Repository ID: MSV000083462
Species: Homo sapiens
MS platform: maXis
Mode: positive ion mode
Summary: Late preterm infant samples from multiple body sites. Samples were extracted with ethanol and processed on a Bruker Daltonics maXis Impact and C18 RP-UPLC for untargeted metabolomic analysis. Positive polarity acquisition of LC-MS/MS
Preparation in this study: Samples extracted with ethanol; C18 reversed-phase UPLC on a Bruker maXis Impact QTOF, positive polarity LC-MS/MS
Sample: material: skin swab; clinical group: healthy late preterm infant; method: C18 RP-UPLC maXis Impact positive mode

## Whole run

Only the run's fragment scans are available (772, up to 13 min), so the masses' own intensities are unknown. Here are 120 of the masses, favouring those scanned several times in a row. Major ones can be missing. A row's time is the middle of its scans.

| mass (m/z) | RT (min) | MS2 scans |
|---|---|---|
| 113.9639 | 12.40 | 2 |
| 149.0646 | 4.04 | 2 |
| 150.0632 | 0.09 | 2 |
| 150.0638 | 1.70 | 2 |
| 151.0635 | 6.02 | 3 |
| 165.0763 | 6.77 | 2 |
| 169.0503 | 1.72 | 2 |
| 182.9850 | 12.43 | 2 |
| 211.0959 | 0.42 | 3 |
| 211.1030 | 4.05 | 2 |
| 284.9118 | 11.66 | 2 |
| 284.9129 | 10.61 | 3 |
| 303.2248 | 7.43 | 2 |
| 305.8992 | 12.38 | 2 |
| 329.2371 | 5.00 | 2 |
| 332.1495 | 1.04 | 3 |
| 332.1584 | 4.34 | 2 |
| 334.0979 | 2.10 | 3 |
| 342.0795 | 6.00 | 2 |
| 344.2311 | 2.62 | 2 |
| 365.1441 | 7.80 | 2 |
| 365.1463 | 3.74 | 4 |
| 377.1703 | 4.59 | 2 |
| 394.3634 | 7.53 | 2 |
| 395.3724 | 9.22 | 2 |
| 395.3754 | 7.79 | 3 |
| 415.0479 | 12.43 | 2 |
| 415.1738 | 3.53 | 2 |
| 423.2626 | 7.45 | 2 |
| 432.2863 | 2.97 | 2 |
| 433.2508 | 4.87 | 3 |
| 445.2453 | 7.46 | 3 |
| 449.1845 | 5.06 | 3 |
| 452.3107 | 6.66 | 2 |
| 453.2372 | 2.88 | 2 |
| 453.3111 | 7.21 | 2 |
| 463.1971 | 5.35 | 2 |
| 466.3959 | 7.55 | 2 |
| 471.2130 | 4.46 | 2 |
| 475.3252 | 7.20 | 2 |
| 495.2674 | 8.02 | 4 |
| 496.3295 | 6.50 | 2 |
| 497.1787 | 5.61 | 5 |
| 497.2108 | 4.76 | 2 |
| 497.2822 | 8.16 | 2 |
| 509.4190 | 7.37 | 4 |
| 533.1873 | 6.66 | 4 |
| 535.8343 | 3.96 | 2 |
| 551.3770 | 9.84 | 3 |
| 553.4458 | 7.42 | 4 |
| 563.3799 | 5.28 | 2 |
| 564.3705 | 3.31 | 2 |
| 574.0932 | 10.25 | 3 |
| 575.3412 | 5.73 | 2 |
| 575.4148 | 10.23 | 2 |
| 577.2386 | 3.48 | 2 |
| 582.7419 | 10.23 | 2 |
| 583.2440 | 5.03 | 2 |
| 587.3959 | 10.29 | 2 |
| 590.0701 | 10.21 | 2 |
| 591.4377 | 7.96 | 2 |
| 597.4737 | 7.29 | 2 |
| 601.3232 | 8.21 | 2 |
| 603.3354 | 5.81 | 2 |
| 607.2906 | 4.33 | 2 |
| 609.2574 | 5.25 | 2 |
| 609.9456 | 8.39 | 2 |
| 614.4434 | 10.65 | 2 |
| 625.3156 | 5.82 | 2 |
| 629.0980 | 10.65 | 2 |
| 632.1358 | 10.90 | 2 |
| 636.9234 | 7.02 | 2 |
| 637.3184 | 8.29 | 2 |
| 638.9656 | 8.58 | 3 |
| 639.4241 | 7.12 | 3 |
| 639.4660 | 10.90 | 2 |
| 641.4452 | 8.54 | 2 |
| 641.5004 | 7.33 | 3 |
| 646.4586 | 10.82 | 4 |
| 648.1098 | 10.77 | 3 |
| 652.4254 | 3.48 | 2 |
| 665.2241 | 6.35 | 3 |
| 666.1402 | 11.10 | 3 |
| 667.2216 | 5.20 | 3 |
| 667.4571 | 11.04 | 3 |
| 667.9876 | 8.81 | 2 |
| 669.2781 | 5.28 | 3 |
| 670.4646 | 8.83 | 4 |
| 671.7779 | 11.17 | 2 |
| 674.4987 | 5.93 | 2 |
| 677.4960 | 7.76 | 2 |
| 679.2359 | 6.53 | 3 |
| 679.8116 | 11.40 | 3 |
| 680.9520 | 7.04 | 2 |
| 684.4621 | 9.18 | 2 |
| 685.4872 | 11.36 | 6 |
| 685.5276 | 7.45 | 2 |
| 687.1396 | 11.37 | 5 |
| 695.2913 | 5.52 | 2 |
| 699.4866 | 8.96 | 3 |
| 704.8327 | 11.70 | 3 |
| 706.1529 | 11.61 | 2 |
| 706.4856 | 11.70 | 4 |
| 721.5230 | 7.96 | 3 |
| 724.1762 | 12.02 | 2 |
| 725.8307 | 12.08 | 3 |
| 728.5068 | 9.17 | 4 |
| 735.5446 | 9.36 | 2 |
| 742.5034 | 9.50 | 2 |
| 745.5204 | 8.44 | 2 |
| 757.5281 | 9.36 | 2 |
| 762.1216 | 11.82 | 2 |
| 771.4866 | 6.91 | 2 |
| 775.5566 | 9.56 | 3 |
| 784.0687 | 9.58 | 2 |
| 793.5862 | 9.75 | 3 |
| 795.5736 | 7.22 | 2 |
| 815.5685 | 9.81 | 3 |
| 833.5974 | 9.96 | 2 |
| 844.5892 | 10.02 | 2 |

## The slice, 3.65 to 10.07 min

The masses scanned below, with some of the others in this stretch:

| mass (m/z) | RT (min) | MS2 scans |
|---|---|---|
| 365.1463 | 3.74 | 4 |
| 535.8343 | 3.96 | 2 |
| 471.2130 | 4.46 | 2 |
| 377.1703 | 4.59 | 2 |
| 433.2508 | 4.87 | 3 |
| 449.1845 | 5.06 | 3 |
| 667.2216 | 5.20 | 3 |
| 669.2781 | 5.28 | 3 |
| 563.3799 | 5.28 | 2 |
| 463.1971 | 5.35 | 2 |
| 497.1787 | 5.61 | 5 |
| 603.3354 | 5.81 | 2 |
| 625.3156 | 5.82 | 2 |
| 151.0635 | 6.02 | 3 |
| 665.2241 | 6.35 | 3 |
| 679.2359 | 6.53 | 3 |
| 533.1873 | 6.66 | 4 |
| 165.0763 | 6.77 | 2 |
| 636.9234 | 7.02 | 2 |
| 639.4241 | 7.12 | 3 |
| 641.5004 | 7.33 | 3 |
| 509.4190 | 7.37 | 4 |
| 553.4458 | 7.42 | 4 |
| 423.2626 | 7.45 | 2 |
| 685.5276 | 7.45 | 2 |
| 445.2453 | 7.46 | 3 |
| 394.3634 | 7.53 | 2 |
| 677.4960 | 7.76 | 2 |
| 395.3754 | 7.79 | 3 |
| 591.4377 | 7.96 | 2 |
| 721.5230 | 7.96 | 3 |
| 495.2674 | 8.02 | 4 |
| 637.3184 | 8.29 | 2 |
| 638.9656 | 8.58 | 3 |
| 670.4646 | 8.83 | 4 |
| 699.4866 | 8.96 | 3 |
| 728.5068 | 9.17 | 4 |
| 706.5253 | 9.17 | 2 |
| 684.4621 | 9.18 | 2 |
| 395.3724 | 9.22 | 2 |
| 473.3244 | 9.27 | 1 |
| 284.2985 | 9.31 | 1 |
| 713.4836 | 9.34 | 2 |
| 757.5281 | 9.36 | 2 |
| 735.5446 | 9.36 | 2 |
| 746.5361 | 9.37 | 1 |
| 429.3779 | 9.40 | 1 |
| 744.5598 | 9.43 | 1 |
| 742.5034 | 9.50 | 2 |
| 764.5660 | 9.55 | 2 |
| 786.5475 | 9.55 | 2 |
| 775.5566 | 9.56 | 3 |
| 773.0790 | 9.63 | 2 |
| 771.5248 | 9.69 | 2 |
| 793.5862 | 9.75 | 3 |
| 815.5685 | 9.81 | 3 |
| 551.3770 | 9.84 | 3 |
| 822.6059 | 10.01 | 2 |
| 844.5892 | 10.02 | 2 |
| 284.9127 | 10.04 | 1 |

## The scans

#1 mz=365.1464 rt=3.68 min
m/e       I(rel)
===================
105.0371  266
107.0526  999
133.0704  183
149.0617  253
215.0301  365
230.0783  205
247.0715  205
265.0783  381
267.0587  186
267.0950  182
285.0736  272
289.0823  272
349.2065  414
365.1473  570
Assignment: Best ion formula, uncertain: C19H22N2NaO4+. This ion alone may not settle the call.

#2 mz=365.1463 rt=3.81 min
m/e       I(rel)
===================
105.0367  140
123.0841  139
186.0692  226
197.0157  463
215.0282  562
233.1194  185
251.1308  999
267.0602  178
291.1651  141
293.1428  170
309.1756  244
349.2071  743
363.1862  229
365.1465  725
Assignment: Best ion formula, uncertain: C19H22N2NaO4+. This ion alone may not settle the call.

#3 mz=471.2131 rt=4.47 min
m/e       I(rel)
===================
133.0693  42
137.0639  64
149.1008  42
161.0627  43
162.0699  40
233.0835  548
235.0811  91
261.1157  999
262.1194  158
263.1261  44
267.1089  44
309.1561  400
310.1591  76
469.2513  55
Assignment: Best ion formula, uncertain: C23H32N2NaO7+. This ion alone may not settle the call. Estimated probability 0.73.

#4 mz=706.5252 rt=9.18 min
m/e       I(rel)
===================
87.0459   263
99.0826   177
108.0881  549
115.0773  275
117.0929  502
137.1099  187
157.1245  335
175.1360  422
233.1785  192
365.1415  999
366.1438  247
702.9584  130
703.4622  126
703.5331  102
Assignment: Best ion formula, uncertain: C41H73NO6P+. This ion alone may not settle the call.

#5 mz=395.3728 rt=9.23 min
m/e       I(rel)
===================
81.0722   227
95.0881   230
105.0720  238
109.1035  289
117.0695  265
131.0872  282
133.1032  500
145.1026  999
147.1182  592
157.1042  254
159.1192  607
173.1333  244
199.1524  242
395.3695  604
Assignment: Best ion formula, uncertain: C29H47+. Estimated probability 0.84. Likely class: Steroids and steroid derivatives. A better scan would help confirm this.
Ranked candidates: 0.13 Ikshusterol, CCC(CCC(C)C1CCC2C3C(O)C=C4CC(O)CCC4(C)C3CCC12C)C(C)C as [M+H-2H2O]+ | 0.03 Stigmast-4-ene-3,6-diol, CCC(CCC(C)C1CCC2C3CC(O)C4=CC(O)CCC4(C)C3CCC12C)C(C)C as [M+H-2H2O]+ | 0.03 CCC(CCC(C)C1CCC2C3C=CC4=CC=CCC4(C)C3CCC12C)C(C)C as [M+H]+ | 0.81 something else

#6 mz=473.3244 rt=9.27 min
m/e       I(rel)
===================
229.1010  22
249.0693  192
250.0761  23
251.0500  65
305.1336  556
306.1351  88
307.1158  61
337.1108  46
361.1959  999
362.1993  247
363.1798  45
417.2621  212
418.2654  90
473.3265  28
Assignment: Mass differences fit C4H8 to 417.2621. Best ion formula, uncertain: C29H46O3P+. A better scan would help confirm this. Estimated probability 0.65.
Ranked candidates for C29H45O3P [M+H]+: 0.16 CC(C)(C)c1ccc(OP(C)(=O)Oc2ccc(C(C)(C)C)cc2C(C)(C)C)c(C(C)(C)C)c1 | 0.09 bis(2,4-ditert-butylphenyl) methyl phosphite, COP(Oc1ccc(C(C)(C)C)cc1C(C)(C)C)Oc1ccc(C(C)(C)C)cc1C(C)(C)C | 0.07 Cc1cc(C(C)(C)C)c(OP(O)Oc2ccc(C(C)(C)C)cc2C(C)(C)C)c(C(C)(C)C)c1 | 0.68 something else

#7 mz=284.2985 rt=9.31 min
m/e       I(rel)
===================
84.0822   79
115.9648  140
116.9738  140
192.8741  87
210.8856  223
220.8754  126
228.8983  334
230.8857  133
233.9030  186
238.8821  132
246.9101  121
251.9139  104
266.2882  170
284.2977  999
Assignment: Mass differences fit H2O to 266.2882. The ion is C18H38NO+. A better scan would help confirm this. Some main peaks are unassigned, so the spectrum may be mixed.

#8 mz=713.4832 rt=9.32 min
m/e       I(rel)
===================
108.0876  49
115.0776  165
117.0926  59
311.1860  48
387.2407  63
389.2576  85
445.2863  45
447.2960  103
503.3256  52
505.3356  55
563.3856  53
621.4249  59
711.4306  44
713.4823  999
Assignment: No formula scored well. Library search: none.

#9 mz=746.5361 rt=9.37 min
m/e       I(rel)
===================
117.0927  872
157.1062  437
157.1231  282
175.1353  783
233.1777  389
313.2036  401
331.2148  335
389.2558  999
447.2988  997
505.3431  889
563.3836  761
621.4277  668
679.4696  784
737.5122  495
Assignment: No formula scored well. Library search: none.

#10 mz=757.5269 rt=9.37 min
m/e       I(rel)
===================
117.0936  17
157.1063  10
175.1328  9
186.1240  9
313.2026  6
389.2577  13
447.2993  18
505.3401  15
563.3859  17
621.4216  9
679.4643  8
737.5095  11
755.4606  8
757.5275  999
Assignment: Best ion formula, uncertain: C42H75N2NaO6P+. This ion alone may not settle the call. Estimated probability 0.87.

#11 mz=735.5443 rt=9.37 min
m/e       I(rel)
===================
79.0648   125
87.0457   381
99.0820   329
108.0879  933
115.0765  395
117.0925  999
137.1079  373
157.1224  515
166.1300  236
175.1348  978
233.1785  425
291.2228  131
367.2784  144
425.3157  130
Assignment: Best ion formula, uncertain: C42H76N2O6P+. A better scan would help confirm this. Estimated probability 0.87.

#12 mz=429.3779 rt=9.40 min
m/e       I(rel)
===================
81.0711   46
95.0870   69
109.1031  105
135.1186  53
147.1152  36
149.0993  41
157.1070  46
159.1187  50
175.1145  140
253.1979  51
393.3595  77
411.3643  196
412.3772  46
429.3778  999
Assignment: Mass differences fit H2O to 411.3643, 2 H2O to 393.3595. Assigned product ions: 411.3643 C29H47O+, 135.1186 C10H15+, 109.1031 C8H13+, 95.0870 C7H11+. [M+H]+ of C29H48O2; a weak lead is CCC(CCC(C)C1CCC2C3C(=O)C=C4CC(O)CCC4(C)C3CCC12C)C(C)C or something close to it. Estimated probability 0.51. Likely class: Steroids and steroid derivatives.
Ranked candidates for C29H48O2 [M+H]+: 0.35 CCC(CCC(C)C1CCC2C3C(=O)C=C4CC(O)CCC4(C)C3CCC12C)C(C)C | 0.07 CCC(CCC(C)C1CCC2C3C(C=O)=C4CC(O)CCC4(C)C3CCC12C)C(C)C | 0.05 Stigmastane-3,6-dione, CCC(CCC(C)C1CCC2C3CC(=O)C4CC(=O)CCC4(C)C3CCC12C)C(C)C | 0.53 something else

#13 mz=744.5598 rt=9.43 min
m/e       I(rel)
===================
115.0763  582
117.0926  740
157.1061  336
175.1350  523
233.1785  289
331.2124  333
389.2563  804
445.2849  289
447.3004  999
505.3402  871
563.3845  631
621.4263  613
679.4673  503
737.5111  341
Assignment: Best ion formula, uncertain: C41H79NO8P+. A better scan would help confirm this. Some main peaks are unassigned, so the spectrum may be mixed.

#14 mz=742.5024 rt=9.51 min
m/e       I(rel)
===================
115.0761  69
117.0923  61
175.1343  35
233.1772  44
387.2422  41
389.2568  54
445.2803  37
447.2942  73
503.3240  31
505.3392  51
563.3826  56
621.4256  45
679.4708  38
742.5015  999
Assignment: Formula candidates: C40H73NO9P+ 0.35. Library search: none.

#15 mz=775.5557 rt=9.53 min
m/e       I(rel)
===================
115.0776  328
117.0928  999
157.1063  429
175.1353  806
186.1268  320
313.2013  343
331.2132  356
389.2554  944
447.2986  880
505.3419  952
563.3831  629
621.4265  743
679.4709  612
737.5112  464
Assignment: Low-mass fragments fit 117.0928 C6H13O2+. No formula scored well. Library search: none.

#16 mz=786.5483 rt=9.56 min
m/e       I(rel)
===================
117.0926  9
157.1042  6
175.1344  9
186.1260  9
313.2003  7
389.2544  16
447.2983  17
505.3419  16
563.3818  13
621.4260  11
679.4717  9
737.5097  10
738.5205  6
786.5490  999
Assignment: A weak lead: PC O-36:6, C44H78NO7P, [M+Na]+. This ion alone may not settle the call. Estimated probability 0.65.

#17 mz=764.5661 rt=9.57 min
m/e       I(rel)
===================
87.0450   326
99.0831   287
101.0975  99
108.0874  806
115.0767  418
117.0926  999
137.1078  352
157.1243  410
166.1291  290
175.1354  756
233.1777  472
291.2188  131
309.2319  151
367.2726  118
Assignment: Elutes with scan 16, and the two masses fit one molecule, C44H78NO7P, as [M+Na]+ there and [M+H]+ here. A weak lead: PC O-36:6, C44H78NO7P, [M+H]+. A better scan would help confirm this. Estimated probability 0.54.

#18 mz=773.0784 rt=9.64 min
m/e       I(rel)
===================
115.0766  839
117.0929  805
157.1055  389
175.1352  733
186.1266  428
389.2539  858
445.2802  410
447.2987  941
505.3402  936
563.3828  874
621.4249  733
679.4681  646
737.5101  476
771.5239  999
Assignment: Low-mass fragments fit 117.0929 C6H13O2+. No formula scored well. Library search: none.

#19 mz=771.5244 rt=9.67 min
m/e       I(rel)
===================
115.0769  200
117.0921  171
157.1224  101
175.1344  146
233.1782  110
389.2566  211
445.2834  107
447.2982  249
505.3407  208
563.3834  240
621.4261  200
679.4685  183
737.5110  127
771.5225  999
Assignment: No formula scored well. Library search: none.

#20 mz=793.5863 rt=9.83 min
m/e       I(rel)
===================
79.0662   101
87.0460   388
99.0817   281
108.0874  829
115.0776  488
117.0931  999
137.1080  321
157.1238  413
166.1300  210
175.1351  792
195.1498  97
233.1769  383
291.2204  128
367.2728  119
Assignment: Low-mass fragments fit 117.0931 C6H13O2+, 87.0460 C4H7O2+. No formula scored well. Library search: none.

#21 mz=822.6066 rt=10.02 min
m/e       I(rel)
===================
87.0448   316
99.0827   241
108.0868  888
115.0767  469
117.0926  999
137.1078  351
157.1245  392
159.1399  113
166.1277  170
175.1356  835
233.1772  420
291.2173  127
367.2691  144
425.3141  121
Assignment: Low-mass fragments fit 159.1399 C9H19O2+, 157.1245 C9H17O2+, 87.0448 C4H7O2+. No formula scored well. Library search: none.

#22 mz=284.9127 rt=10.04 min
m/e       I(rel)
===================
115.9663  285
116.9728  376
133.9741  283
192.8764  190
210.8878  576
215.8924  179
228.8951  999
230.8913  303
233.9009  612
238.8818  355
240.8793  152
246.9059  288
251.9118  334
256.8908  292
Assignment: Likely inorganic or metal-containing ion. Estimated probability 0.80.

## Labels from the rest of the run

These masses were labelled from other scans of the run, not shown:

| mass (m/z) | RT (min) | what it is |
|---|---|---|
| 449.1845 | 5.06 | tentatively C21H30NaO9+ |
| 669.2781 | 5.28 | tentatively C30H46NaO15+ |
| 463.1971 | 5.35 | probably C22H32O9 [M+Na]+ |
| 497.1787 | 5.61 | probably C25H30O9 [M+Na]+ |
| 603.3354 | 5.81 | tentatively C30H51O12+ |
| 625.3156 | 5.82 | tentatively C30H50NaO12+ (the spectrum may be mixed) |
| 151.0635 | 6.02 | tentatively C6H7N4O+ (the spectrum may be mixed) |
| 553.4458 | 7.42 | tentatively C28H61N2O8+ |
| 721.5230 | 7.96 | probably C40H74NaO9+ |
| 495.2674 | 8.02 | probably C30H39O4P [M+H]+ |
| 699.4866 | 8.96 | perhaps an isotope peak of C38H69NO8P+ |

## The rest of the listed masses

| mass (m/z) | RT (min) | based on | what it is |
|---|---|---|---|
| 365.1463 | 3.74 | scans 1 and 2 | tentatively C19H22N2NaO4+ |
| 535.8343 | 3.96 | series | probably a PEG-type polymer or detergent, in a series 44.026 Da apart in neutral mass |
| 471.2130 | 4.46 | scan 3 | tentatively C23H32N2NaO7+ |
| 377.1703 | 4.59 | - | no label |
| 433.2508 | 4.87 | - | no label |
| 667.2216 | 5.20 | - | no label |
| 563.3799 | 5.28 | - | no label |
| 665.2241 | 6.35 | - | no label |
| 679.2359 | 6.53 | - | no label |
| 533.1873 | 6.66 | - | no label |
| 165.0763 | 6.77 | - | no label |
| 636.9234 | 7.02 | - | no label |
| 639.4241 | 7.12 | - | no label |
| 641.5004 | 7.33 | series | probably a PEG-type polymer or detergent, in a series 44.026 Da apart in neutral mass |
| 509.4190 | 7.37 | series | probably a PEG-type polymer or detergent, in a series 44.026 Da apart in neutral mass |
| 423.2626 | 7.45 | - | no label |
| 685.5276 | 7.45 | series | probably a PEG-type polymer or detergent, in a series 44.026 Da apart in neutral mass |
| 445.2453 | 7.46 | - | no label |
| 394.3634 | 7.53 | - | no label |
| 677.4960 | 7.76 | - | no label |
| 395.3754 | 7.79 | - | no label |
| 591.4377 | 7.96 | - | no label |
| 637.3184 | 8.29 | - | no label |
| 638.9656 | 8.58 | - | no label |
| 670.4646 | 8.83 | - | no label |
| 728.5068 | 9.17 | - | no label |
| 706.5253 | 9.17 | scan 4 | tentatively C41H73NO6P+ |
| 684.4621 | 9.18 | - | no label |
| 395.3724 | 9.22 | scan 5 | tentatively C29H47+ |
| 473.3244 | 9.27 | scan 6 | tentatively C29H46O3P+ |
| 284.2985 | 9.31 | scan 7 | probably C18H38NO+ (the spectrum may be mixed) |
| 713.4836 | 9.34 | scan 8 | no label |
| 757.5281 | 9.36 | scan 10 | tentatively C42H75N2NaO6P+ |
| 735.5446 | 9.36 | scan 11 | tentatively C42H76N2O6P+ |
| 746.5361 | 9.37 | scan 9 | no label |
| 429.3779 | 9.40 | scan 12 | tentatively CCC(CCC(C)C1CCC2C3C(=O)C=C4CC(O)CCC4(C)C3CCC12C)C(C)C or an isomer, C29H48O2 [M+H]+ |
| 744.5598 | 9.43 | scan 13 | tentatively C41H79NO8P+ (the spectrum may be mixed) |
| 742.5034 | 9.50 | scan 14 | no label |
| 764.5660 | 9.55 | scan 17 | tentatively PC O-36:6, C44H78NO7P [M+H]+ |
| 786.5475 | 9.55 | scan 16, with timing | probably [M+Na]+ of the molecule that gives 764.5660 (tentatively PC O-36:6) |
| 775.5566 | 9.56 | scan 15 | no label |
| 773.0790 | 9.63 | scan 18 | no label |
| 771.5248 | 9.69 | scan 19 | no label |
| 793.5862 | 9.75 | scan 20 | no label |
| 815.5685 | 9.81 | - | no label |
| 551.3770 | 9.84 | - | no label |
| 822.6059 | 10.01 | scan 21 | no label |
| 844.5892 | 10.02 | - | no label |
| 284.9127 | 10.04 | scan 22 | probably an inorganic or metal-containing ion |

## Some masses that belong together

- At 9.55 min, 2 masses probably come from one molecule, tentatively PC O-36:6 (C44H78NO7P): 764.5660 [M+H]+ and 786.5475 [M+Na]+.